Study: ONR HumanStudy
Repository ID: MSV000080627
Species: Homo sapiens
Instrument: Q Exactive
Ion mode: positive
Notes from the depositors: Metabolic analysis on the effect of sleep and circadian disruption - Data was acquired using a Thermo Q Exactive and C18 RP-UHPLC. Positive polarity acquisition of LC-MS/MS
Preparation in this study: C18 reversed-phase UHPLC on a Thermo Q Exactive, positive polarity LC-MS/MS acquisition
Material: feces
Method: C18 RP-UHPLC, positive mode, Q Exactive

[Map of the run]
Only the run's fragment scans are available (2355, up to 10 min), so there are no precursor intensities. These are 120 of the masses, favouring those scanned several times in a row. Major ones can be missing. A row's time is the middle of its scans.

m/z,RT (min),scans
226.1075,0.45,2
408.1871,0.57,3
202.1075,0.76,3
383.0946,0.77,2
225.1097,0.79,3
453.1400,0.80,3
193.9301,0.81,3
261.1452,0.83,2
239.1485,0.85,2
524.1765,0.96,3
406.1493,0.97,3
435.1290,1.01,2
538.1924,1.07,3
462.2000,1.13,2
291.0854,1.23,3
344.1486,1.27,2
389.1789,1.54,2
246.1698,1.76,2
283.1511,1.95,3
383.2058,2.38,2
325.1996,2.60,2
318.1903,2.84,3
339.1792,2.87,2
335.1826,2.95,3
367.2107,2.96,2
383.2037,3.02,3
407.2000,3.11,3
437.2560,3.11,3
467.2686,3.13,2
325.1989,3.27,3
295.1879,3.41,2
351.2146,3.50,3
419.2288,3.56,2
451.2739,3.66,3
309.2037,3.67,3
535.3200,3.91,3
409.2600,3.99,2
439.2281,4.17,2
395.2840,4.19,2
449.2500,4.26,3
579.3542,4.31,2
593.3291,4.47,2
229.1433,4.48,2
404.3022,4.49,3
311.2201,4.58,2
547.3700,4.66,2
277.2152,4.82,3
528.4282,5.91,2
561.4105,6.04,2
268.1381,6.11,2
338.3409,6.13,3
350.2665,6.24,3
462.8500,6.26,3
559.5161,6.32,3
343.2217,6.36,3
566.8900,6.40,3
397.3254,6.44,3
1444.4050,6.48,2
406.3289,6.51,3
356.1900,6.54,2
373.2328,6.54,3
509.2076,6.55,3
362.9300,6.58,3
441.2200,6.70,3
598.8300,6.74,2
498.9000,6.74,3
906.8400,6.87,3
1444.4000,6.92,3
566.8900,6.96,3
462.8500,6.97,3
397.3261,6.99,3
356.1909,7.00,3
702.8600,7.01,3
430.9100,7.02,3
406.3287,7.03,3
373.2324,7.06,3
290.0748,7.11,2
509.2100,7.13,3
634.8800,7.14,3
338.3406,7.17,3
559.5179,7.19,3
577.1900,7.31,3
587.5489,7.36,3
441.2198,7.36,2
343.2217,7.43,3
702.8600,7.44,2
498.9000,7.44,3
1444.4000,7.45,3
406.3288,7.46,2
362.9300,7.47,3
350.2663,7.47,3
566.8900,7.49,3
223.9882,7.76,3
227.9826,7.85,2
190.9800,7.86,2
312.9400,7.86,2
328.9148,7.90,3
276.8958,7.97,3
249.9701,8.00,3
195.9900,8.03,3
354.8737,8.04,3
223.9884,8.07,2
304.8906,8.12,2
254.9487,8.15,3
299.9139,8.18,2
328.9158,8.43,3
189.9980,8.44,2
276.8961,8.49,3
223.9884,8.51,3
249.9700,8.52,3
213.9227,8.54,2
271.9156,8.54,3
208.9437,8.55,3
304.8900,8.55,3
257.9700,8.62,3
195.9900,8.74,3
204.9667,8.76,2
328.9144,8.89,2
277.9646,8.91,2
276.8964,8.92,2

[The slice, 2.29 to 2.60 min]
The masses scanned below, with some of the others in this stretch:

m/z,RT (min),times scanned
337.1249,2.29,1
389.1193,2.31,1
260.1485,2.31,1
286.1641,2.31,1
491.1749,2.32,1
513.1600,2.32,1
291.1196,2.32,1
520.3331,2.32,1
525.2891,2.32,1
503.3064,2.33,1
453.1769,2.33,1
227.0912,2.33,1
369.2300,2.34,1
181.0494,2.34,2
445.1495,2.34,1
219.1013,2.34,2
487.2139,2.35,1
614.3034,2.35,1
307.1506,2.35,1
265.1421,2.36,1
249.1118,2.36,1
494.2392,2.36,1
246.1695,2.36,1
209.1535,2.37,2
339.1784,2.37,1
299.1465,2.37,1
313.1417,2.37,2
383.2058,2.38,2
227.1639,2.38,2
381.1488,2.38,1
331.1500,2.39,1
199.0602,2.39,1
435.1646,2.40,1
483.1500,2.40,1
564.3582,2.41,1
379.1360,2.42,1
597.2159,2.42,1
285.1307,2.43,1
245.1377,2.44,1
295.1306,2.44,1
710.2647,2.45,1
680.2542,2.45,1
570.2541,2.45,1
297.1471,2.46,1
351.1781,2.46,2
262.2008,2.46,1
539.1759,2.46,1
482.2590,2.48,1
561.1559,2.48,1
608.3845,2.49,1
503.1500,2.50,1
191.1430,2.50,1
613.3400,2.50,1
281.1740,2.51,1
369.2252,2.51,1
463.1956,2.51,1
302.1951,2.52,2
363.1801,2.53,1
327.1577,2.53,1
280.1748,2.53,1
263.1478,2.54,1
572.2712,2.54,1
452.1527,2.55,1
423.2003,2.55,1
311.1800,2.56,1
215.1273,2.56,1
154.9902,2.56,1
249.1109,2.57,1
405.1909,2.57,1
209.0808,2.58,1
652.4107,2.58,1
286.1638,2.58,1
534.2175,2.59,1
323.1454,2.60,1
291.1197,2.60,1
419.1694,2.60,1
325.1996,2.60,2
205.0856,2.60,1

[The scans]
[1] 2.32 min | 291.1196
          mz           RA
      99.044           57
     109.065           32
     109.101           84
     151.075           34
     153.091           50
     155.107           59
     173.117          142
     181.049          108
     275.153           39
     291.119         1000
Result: Small ions: 109.101 C8H13+. No confident formula. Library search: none.

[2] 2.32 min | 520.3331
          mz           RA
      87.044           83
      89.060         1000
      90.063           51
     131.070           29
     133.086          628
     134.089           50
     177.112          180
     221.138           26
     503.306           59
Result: Level 2: undecaethylene glycol | C22H46O12 | [M+NH4]+ | C(COCCO)OCCOCCOCCOCCOCCOCCOCCOCCOCCO.
Annotated peaks: 503.306 = C22H47O12+ (loss of NH3); 221.138 = C10H21O5+; 177.112 = C8H17O4+; 133.086 = C6H13O3+; 131.070 = C6H11O3+; 89.060 = C4H9O2+; 87.044 = C4H7O2+

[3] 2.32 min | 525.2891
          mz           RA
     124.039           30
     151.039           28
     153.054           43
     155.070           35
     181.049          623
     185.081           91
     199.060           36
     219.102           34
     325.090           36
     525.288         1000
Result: Comes out with scan 2, and together they fit one molecule, C22H46O12, as [M+NH4]+ there and [M+Na]+ here. [M+Na]+ of C22H46O12, probably undecaethylene glycol, OCCOCCOCCOCCOCCOCCOCCOCCOCCOCCOCCO. (p = 0.90). Likely class: Organooxygen compounds. This ion alone may not settle the call.
Annotated peaks: 525.288 = C22H46NaO12+ precursor; 219.102 = C13H15O3+; 199.060 = C9H11O5+; 185.081 = C9H13O4+; 181.049 = C9H9O4+; 155.070 = C8H11O3+; 153.054 = C8H9O3+; 151.039 = C8H7O3+

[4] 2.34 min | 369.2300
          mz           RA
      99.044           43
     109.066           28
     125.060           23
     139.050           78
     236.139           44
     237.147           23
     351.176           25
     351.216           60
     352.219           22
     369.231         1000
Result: Small ions: 109.066 C7H9O+. Formula candidates: C21H29N4O2+, score 0.17. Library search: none.

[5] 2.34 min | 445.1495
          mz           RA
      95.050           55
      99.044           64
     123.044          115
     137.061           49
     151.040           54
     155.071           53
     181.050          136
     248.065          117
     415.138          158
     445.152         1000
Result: Neutral losses: CH2O to 415.138. Small ions: 137.061 C8H9O2+. No confident formula. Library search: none.

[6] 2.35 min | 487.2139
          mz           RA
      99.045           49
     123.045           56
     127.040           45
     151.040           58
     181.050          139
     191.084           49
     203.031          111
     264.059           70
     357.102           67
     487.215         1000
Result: Small ions: 123.045 C7H7O2+, 99.045 C5H7O2+. No confident formula. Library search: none.

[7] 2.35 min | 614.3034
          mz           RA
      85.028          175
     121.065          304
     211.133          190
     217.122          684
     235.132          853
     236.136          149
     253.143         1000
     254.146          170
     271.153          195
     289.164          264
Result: [M+NH4]+ of C26H44O15; a weak lead is CC(CC=CCC(C)C(CC(=O)O)OC1OC(COC2OC(C)C(O)C(O)C2O)C(O)C(O)C1O)C(O)CC(=O)O or something close to it. (p = 0.50).
Annotated peaks: 289.164 = C14H25O6+; 271.153 = C14H23O5+; 253.143 = C14H21O4+; 235.132 = C14H19O3+; 217.122 = C14H17O2+; 211.133 = C12H19O3+; 121.065 = C8H9O+; 85.028 = C4H5O2+
Candidates for C26H44O15 [M+NH4]+, with the chance of each: CC(CC=CCC(C)C(CC(=O)O)OC1OC(COC2OC(C)C(O)C(O)C2O)C(O)C(O)C1O)C(O)CC(=O)O 0.11; not listed 0.89

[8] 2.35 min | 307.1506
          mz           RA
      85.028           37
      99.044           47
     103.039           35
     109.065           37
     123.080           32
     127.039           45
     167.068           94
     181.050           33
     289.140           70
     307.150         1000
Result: Likely formula C15H24O5 ([M+Na]+, ion C15H24NaO5+). (p = 0.79).
Annotated peaks: 307.150 = C15H24NaO5+ precursor; 289.140 = C15H22NaO4+ (loss of H2O); 181.050 = C9H9O4+; 167.068 = C7H12NaO3+ (loss of C8H12O2); 127.039 = C6H7O3+ (loss of C9H17NaO2); 109.065 = C7H9O+ (loss of C8H15NaO4); 103.039 = C4H7O3+; 99.044 = C5H7O2+; 85.028 = C4H5O2+

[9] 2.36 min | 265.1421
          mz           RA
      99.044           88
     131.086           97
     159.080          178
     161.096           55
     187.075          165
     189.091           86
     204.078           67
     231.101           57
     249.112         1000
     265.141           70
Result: Best ion formula, uncertain: C13H22NaO4+. This ion alone may not settle the call. (p = 0.84).
Annotated peaks: 265.141 = C13H22NaO4+ precursor; 249.112 = C12H18NaO4+ (loss of CH4); 161.096 = C11H13O+; 159.080 = C11H11O+; 131.086 = C10H11+; 99.044 = C5H7O2+ (loss of C8H15NaO2)

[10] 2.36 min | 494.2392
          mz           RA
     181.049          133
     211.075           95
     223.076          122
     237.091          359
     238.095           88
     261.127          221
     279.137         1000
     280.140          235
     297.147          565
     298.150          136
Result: Ion formula C25H36NO9+; adduct and structure open. (p = 1.00).
Annotated peaks: 297.147 = C19H21O3+ (loss of C6H15NO6); 261.127 = C19H17O+; 237.091 = C16H13O2+; 223.076 = C15H11O2+; 211.075 = C14H11O2+; 181.049 = C9H9O4+

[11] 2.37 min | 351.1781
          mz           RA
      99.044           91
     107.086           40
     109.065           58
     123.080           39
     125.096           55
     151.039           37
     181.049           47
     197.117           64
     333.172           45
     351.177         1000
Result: Best ion formula, uncertain: C17H28NaO6+. (p = 0.61).
Annotated peaks: 351.177 = C17H28NaO6+ precursor; 197.117 = C11H17O3+ (loss of C6H11NaO3); 181.049 = C9H9O4+; 151.039 = C8H7O3+; 109.065 = C7H9O+; 107.086 = C8H11+; 99.044 = C5H7O2+

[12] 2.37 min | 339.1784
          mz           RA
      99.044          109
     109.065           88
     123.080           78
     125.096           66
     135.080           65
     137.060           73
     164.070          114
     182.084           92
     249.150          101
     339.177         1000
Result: Best ion formula, uncertain: C18H27O6+. The call may need more than this one scan. (p = 0.55).
Annotated peaks: 339.177 = C18H27O6+ precursor; 249.150 = C15H21O3+ (loss of C3H6O3); 137.060 = C8H9O2+; 135.080 = C9H11O+; 109.065 = C7H9O+; 99.044 = C5H7O2+
Candidates for C18H26O6 [M+H]+, with the chance of each: bis(3-hydroxy-2,2-dimethylpropyl) benzene-1,4-dicarboxylate, CC(C)(CO)COC(=O)c1ccc(C(=O)OCC(C)(C)CO)cc1 0.08; bis(5-hydroxypentyl) benzene-1,4-dicarboxylate, O=C(OCCCCCO)c1ccc(C(=O)OCCCCCO)cc1 0.05; not listed 0.87

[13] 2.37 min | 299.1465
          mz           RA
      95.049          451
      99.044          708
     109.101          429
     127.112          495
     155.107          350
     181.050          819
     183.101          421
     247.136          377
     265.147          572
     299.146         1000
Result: Small ions: 109.101 C8H13+. No confident formula. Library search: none.

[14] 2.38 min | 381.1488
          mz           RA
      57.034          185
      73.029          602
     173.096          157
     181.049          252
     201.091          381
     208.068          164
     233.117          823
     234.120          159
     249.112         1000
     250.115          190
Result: Small ions: 73.029 C3H5O2+, 57.034 C3H5O+. No confident formula. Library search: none.

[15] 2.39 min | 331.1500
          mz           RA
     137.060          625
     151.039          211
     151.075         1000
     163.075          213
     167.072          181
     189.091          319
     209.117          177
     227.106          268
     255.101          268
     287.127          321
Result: No confident formula. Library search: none.

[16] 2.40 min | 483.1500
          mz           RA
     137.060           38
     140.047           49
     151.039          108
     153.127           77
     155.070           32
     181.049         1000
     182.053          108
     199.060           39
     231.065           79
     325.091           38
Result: Likely formula C22H26O12 ([M+H]+, ion C22H27O12+). (p = 1.00). Likely class: Tannins.
Annotated peaks: 231.065 = C13H11O4+; 181.049 = C9H9O4+; 153.127 = C10H17O+; 151.039 = C8H7O3+
Candidates for C22H26O12 [M+H]+, with the chance of each: COc1cc(OC2OC(COC(=O)c3cc(OC)c(O)c(OC)c3)C(O)C(O)C2O)ccc1O 0.13; 4-Hydroxy-2-methoxyphenol 1-O-(6-O-syringoyl)glucoside, COc1cc(O)ccc1OC1OC(COC(=O)c2cc(OC)c(O)c(OC)c2)C(O)C(O)C1O 0.07; not listed 0.80

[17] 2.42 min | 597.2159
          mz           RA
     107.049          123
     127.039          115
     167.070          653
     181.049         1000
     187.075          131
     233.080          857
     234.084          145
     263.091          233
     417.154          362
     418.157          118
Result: [M+H]+ of C28H36O14; a weak lead is COc1cc(C(=O)C2COC(c3cc(OC)c(OC4OC(CO)C(O)C(O)C4O)c(OC)c3)C2CO)cc(OC)c1O or something close to it. (p = 0.51). Likely class: Lignan glycosides.
Annotated peaks: 417.154 = C22H25O8+ (loss of C6H12O6); 263.091 = C14H15O5+; 233.080 = C13H13O4+; 187.075 = C12H11O2+; 181.049 = C9H9O4+; 167.070 = C9H11O3+; 127.039 = C6H7O3+; 107.049 = C7H7O+

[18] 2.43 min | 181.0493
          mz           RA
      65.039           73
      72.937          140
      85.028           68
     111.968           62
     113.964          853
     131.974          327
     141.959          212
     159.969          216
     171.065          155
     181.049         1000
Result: Ion formula C9H9O4+; adduct and structure open. Much of the strong signal is not assigned to this ion.

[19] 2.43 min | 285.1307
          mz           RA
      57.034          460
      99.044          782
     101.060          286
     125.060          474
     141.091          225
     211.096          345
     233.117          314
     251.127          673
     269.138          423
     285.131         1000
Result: Best ion formula, uncertain: C14H21O6+. This ion alone may not settle the call. (p = 0.77).
Annotated peaks: 285.131 = C14H21O6+ precursor; 211.096 = C11H15O4+ (loss of C3H6O2); 141.091 = C8H13O2+ (loss of C6H8O4); 125.060 = C7H9O2+ (loss of C7H12O4); 101.060 = C5H9O2+ (loss of C9H12O4); 99.044 = C5H7O2+ (loss of C9H14O4); 57.034 = C3H5O+

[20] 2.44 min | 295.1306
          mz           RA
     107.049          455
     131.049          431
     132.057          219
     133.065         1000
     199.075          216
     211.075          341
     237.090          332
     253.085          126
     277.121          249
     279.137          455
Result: Best ion formula, uncertain: C19H19O3+. A better scan would help confirm this. (p = 0.58).
Annotated peaks: 277.121 = C19H17O2+ (loss of H2O); 253.085 = C16H13O3+ (loss of C3H6); 237.090 = C16H13O2+ (loss of C3H6O); 211.075 = C14H11O2+ (loss of C5H8O); 199.075 = C13H11O2+ (loss of C6H8O); 133.065 = C9H9O+ (loss of C10H10O2); 131.049 = C9H7O+ (loss of C10H12O2); 107.049 = C7H7O+ (loss of C12H12O2)
Candidates for C19H18O3 [M+H]+, with the chance of each: O=C1C=CCCc2ccc(O)c(c2)-c2cc(ccc2O)CC1 0.08; O=C1C=CCCCc2ccc(O)c(c2)-c2cc(ccc2O)C1 0.04; not listed 0.88

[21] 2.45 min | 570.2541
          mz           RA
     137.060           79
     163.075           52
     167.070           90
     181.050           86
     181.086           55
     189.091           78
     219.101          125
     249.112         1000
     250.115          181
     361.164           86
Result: Likely formula C27H36O12 ([M+NH4]+, ion C27H40NO12+). (p = 0.96).
Annotated peaks: 361.164 = C20H25O6+; 249.112 = C14H17O4+; 219.101 = C13H15O3+; 189.091 = C12H13O2+; 181.086 = C10H13O3+; 181.050 = C9H9O4+; 167.070 = C9H11O3+; 163.075 = C10H11O2+; 137.060 = C8H9O2+

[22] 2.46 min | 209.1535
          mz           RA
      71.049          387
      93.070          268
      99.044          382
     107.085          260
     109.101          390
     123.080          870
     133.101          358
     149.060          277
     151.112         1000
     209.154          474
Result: Likely formula C13H20O2 ([M+H]+, ion C13H21O2+). (p = 0.79).
Annotated peaks: 209.154 = C13H21O2+ precursor; 151.112 = C10H15O+ (loss of C3H6O); 133.101 = C10H13+ (loss of C3H8O2); 109.101 = C8H13+ (loss of C5H8O2); 107.085 = C8H11+ (loss of C5H10O2); 99.044 = C5H7O2+ (loss of C8H14); 93.070 = C7H9+ (loss of C6H12O2); 71.049 = C4H7O+ (loss of C9H14O)
Candidates for C13H20O2 [M+H]+, with the chance of each: CC(=O)C=CC12OC1(C)CCCC2(C)C 0.22; 3,5,5-trimethyl-4-(3-oxobutyl)cyclohex-2-en-1-one, CC(=O)CCC1C(C)=CC(=O)CC1(C)C 0.09; not listed 0.69

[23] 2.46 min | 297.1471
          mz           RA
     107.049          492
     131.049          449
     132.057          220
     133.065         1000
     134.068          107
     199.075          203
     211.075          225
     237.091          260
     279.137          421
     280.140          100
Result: Ion formula C19H21O3+; adduct and structure open. A better scan would help confirm this. (p = 0.93).
Annotated peaks: 279.137 = C19H19O2+ (loss of H2O); 237.091 = C16H13O2+ (loss of C3H8O); 211.075 = C14H11O2+ (loss of C5H10O); 199.075 = C13H11O2+ (loss of C6H10O); 133.065 = C9H9O+ (loss of C10H12O2); 131.049 = C9H7O+ (loss of C10H14O2); 107.049 = C7H7O+ (loss of C12H14O2)
Candidates for C19H20O3 [M+H]+, with the chance of each: acerogenin C, O=C1CCCCc2ccc(O)c(c2)Oc2ccc(cc2)CC1 0.07; Acerogenin L, O=C1CCCCc2ccc(cc2)Oc2cc(ccc2O)CC1 0.05; not listed 0.88

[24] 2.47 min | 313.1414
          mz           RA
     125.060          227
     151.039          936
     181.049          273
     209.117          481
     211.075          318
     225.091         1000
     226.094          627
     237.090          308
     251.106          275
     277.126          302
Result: Best ion formula, uncertain: C19H21O4+. A better scan would help confirm this. (p = 0.78).
Annotated peaks: 251.106 = C17H15O2+ (loss of C2H6O2); 237.090 = C16H13O2+ (loss of C3H8O2); 225.091 = C15H13O2+ (loss of C4H8O2); 211.075 = C14H11O2+ (loss of C5H10O2); 209.117 = C12H17O3+ (loss of C7H4O); 181.049 = C9H9O4+ (loss of C10H12); 151.039 = C8H7O3+ (loss of C11H14O); 125.060 = C7H9O2+ (loss of C12H12O2)

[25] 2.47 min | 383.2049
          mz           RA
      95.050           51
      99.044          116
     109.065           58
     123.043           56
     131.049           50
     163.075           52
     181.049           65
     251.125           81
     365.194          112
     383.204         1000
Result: Best ion formula, uncertain: C18H32NaO7+. (p = 0.57).
Annotated peaks: 383.204 = C18H32NaO7+ precursor; 365.194 = C18H30NaO6+ (loss of H2O); 251.125 = C12H20NaO4+ (loss of C6H12O3); 181.049 = C9H9O4+; 163.075 = C10H11O2+; 131.049 = C9H7O+; 123.043 = C7H7O2+; 109.065 = C7H9O+; 99.044 = C5H7O2+; 95.050 = C6H7O+

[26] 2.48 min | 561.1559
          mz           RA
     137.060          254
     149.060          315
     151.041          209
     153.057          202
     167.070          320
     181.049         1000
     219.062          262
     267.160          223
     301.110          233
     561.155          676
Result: No confident formula. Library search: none.

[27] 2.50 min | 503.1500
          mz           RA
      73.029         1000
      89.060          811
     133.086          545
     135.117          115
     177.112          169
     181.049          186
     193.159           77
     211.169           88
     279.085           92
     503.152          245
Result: Small ions: 135.117 C10H15+, 89.060 C4H9O2+, 73.029 C3H5O2+. Possible markers: 89.060 (polyethylene glycol unit). No confident formula. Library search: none.

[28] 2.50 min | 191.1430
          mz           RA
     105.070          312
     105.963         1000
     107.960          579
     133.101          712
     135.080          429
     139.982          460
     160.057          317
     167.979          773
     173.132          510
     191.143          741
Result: Ion formula C13H19O+; adduct and structure open. Much of the strong signal is not assigned to this ion.

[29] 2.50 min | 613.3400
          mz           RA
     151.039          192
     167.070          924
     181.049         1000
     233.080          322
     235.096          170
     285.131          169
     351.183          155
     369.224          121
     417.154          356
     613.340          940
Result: [M+Na]+ of C26H54O14, probably HO-PEG13-OH, OCCOCCOCCOCCOCCOCCOCCOCCOCCOCCOCCOCCOCCO. This ion alone may not settle the call. (p = 0.74).
Annotated peaks: 613.340 = C26H54NaO14+ precursor; 181.049 = C9H9O4+; 167.070 = C9H11O3+; 151.039 = C8H7O3+

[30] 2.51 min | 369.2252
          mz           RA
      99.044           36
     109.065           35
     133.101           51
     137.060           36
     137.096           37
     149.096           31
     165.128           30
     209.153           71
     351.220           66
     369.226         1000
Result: Best ion formula, uncertain: C20H33O6+. The call may need more than this one scan. (p = 0.72).
Annotated peaks: 369.226 = C20H33O6+ precursor; 209.153 = C13H21O2+ (loss of C7H12O4); 165.128 = C11H17O+; 149.096 = C10H13O+; 137.096 = C9H13O+; 137.060 = C8H9O2+; 133.101 = C10H13+; 109.065 = C7H9O+; 99.044 = C5H7O2+

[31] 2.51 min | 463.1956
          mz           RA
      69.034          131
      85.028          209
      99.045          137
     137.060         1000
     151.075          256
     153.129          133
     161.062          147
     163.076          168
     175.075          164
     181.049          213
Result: Best ion formula, uncertain: C24H31O9+. (p = 0.76).
Annotated peaks: 181.049 = C9H9O4+; 175.075 = C11H11O2+; 163.076 = C10H11O2+; 151.075 = C9H11O2+; 137.060 = C8H9O2+; 99.045 = C5H7O2+; 85.028 = C4H5O2+; 69.034 = C4H5O+

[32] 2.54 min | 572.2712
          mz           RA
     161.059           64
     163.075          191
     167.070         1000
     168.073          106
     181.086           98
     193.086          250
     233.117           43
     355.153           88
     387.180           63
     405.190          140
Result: [M+NH4]+ of C27H38O12; a weak lead is Ssioriside, COc1cc(CC(CO)C(COC2OCC(O)C(O)C2O)Cc2cc(OC)c(O)c(OC)c2)cc(OC)c1O or something close to it. (p = 0.69). Likely class: Lignan glycosides.
Annotated peaks: 405.190 = C22H29O7+ (loss of C5H13NO5); 233.117 = C14H17O3+; 193.086 = C11H13O3+; 181.086 = C10H13O3+; 167.070 = C9H11O3+; 163.075 = C10H11O2+; 161.059 = C10H9O2+

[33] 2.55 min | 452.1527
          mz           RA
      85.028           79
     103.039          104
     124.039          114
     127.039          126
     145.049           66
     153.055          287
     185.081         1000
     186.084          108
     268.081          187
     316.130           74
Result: Likely formula C21H25NO10 ([M+H]+, ion C21H26NO10+). (p = 0.88).
Annotated peaks: 268.081 = C12H14NO6+ (loss of C9H12O4); 185.081 = C9H13O4+; 153.055 = C8H9O3+; 145.049 = C6H9O4+; 127.039 = C6H7O3+; 124.039 = C6H6NO2+; 103.039 = C4H7O3+; 85.028 = C4H5O2+
Candidates for C21H25NO10 [M+H]+, with the chance of each: COc1cc(OC2OC(COC(=O)c3cccnc3)C(O)C(O)C2O)cc(OC)c1OC (in silico) 0.22; not listed 0.78

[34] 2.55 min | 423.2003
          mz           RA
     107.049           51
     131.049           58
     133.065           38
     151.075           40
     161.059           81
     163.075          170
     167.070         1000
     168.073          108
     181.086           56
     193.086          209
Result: Tentatively 5,5'-Dimethoxysecoisolariciresinol, COc1cc(CC(CO)C(CO)Cc2cc(OC)c(O)c(OC)c2)cc(OC)c1O (C22H30O8, [M+H]+). (p = 0.56). Likely class: Dibenzylbutane lignans.
Annotated peaks: 193.086 = C11H13O3+; 181.086 = C10H13O3+; 167.070 = C9H11O3+; 163.075 = C10H11O2+; 161.059 = C10H9O2+; 151.075 = C9H11O2+; 131.049 = C9H7O+; 107.049 = C7H7O+
Candidates for C22H30O8 [M+H]+, with the chance of each: 5,5'-Dimethoxysecoisolariciresinol, COc1cc(CC(CO)C(CO)Cc2cc(OC)c(O)c(OC)c2)cc(OC)c1O 0.56; COc1cc(CC(O)C(O)CC(O)CCc2cc(OC)c(O)c(OC)c2)ccc1O 0.04; not listed 0.40

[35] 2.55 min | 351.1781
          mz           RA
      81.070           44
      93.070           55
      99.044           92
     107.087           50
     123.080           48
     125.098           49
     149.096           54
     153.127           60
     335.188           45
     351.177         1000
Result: Likely formula C17H28O6 ([M+Na]+, ion C17H28NaO6+). A better scan would help confirm this. (p = 0.75).
Annotated peaks: 351.177 = C17H28NaO6+ precursor; 153.127 = C10H17O+ (loss of C7H11NaO5); 149.096 = C10H13O+; 107.087 = C8H11+; 99.044 = C5H7O2+; 93.070 = C7H9+; 81.070 = C6H9+

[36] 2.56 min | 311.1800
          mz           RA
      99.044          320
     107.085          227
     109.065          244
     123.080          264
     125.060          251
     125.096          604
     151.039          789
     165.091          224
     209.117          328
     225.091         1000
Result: Small ions: 107.085 C8H11+. No confident formula. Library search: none.

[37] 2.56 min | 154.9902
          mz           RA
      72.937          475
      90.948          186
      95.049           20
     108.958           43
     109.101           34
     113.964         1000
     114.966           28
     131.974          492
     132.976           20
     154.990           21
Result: Likely inorganic or metal-containing ion. (p = 0.80)

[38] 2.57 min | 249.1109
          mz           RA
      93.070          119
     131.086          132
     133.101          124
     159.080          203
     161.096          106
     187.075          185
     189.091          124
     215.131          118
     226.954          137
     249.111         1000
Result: Best ion formula, uncertain: C14H17O4+. (p = 0.87).
Annotated peaks: 249.111 = C14H17O4+ precursor; 189.091 = C12H13O2+ (loss of C2H4O2); 187.075 = C12H11O2+ (loss of C2H6O2); 161.096 = C11H13O+ (loss of C3H4O3); 159.080 = C11H11O+ (loss of C3H6O3); 133.101 = C10H13+ (loss of C4H4O4); 131.086 = C10H11+ (loss of C4H6O4); 93.070 = C7H9+ (loss of C7H8O4)

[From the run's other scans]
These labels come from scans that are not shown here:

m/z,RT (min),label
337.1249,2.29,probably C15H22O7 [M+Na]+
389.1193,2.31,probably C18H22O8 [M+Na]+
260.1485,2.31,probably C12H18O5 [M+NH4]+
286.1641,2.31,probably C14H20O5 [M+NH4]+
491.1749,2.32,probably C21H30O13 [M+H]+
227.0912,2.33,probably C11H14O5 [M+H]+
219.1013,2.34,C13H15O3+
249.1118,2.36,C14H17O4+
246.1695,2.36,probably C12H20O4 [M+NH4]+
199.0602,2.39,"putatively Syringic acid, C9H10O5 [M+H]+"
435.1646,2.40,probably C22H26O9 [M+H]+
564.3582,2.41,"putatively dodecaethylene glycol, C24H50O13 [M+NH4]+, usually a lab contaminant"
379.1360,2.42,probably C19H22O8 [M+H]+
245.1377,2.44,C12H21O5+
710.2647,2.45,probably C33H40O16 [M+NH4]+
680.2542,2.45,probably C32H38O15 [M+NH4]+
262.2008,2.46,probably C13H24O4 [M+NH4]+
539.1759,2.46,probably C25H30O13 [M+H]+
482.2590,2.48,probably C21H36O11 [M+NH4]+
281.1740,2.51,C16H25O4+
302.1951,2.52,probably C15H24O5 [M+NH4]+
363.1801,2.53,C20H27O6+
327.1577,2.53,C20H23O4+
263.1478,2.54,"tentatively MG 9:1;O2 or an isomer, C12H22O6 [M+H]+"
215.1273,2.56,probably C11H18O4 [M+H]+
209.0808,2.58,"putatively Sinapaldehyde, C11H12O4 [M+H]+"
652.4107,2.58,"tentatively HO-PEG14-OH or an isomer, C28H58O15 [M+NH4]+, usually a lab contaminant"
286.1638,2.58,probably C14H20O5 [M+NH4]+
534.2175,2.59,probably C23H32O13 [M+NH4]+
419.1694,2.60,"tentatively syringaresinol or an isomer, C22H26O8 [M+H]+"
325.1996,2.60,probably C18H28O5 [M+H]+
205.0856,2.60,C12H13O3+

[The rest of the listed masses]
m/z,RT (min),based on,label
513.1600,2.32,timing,probably [M+Na]+ of the molecule that gives 491.1749 (C21H30O13)
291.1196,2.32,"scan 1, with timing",probably [M+Na]+ of the molecule that gives 286.1641 (C14H20O5)
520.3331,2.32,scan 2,"putatively undecaethylene glycol, C22H46O12 [M+NH4]+, usually a lab contaminant"
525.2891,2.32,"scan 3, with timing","probably [M+Na]+ of the molecule that gives 520.3331 (putatively undecaethylene glycol), usually a lab contaminant"
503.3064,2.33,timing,"probably [M+H]+ of the molecule that gives 520.3331 (putatively undecaethylene glycol), usually a lab contaminant"
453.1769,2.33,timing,probably [2M+H]+ of the molecule that gives 227.0912 (C11H14O5)
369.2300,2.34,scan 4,unknown
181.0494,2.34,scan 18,probably C9H9O4+ (the spectrum may be mixed)
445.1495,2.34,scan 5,unknown
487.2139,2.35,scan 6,unknown
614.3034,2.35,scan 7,"tentatively CC(CC=CCC(C)C(CC(=O)O)OC1OC(COC2OC(C)C(O)C(O)C2O)C(O)C(O)C1O)C(O)CC(=O)O or an isomer, C26H44O15 [M+NH4]+"
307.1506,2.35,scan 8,probably C15H24O5 [M+Na]+
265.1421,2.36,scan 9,tentatively C13H22NaO4+
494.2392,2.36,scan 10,C25H36NO9+
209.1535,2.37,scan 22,probably C13H20O2 [M+H]+
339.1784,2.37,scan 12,tentatively C18H27O6+
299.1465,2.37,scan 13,unknown
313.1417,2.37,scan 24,tentatively C19H21O4+
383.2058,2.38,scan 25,tentatively C18H32NaO7+
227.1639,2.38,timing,probably [M+H-H2O]+ of the molecule that gives 262.2008 (C13H24O4)
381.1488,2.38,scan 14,unknown
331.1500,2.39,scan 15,unknown
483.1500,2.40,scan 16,probably C22H26O12 [M+H]+
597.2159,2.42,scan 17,"tentatively COc1cc(C(=O)C2COC(c3cc(OC)c(OC4OC(CO)C(O)C(O)C4O)c(OC)c3)C2CO)cc(OC)c1O or an isomer, C28H36O14 [M+H]+"
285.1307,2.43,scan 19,tentatively C14H21O6+
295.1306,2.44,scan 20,tentatively C19H19O3+
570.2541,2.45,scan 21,probably C27H36O12 [M+NH4]+
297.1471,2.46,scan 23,probably C19H21O3+
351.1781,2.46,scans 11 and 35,probably C17H28O6 [M+Na]+
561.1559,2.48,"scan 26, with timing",probably [M+Na]+ of the molecule that gives 539.1759 (C25H30O13)
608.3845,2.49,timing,"probably [M+NH4]+ of the molecule that gives 613.3400 (likely HO-PEG13-OH), usually a lab contaminant"
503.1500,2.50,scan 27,unknown
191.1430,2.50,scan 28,probably C13H19O+ (the spectrum may be mixed)
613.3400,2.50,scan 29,"likely HO-PEG13-OH, C26H54O14 [M+Na]+, usually a lab contaminant"
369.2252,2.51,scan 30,tentatively C20H33O6+
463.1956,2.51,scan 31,tentatively C24H31O9+
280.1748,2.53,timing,probably [M+NH4]+ of the molecule that gives 263.1478 (tentatively MG 9:1;O2 or an isomer)
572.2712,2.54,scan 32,"tentatively Ssioriside or an isomer, C27H38O12 [M+NH4]+"
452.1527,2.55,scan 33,probably C21H25NO10 [M+H]+
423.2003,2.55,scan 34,"tentatively 5,5'-Dimethoxysecoisolariciresinol, C22H30O8 [M+H]+"
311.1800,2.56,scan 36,unknown
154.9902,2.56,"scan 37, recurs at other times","probably an inorganic or metal-containing ion (perhaps background, or a peak's tail)"
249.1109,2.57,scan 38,tentatively C14H17O4+
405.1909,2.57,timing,"probably [M+H-H2O]+ of the molecule that gives 423.2003 (tentatively 5,5'-Dimethoxysecoisolariciresinol)"
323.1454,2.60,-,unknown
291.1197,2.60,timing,probably [M+Na]+ of the molecule that gives 286.1638 (C14H20O5)

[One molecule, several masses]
- At 2.31 min, 2 masses probably come from one molecule, C14H20O5: 286.1641 [M+NH4]+ and 291.1196 [M+Na]+.
- At 2.32 min, 2 masses probably come from one molecule, C21H30O13: 491.1749 [M+H]+ and 513.1600 [M+Na]+.
- At 2.32 min, 3 masses probably come from one molecule, putatively undecaethylene glycol (C22H46O12), usually a lab contaminant: 520.3331 [M+NH4]+, 503.3064 [M+H]+ and 525.2891 [M+Na]+.
- At 2.33 min, 2 masses probably come from one molecule, C11H14O5: 227.0912 [M+H]+ and 453.1769 [2M+H]+.
- At 2.46 min, 2 masses probably come from one molecule, C13H24O4: 262.2008 [M+NH4]+ and 227.1639 [M+H-H2O]+.
- At 2.46 min, 2 masses probably come from one molecule, C25H30O13: 539.1759 [M+H]+ and 561.1559 [M+Na]+.
- At 2.50 min, 2 masses probably come from one molecule, likely HO-PEG13-OH (C26H54O14), usually a lab contaminant: 613.3400 [M+Na]+ and 608.3845 [M+NH4]+.
- At 2.54 min, 2 masses probably come from one molecule, tentatively MG 9:1;O2 or an isomer (C12H22O6): 263.1478 [M+H]+ and 280.1748 [M+NH4]+.
- At 2.55 min, 2 masses probably come from one molecule, tentatively 5,5'-Dimethoxysecoisolariciresinol (C22H30O8): 423.2003 [M+H]+ and 405.1909 [M+H-H2O]+.
- At 2.58 min, 2 masses probably come from one molecule, C14H20O5: 286.1638 [M+NH4]+ and 291.1197 [M+Na]+.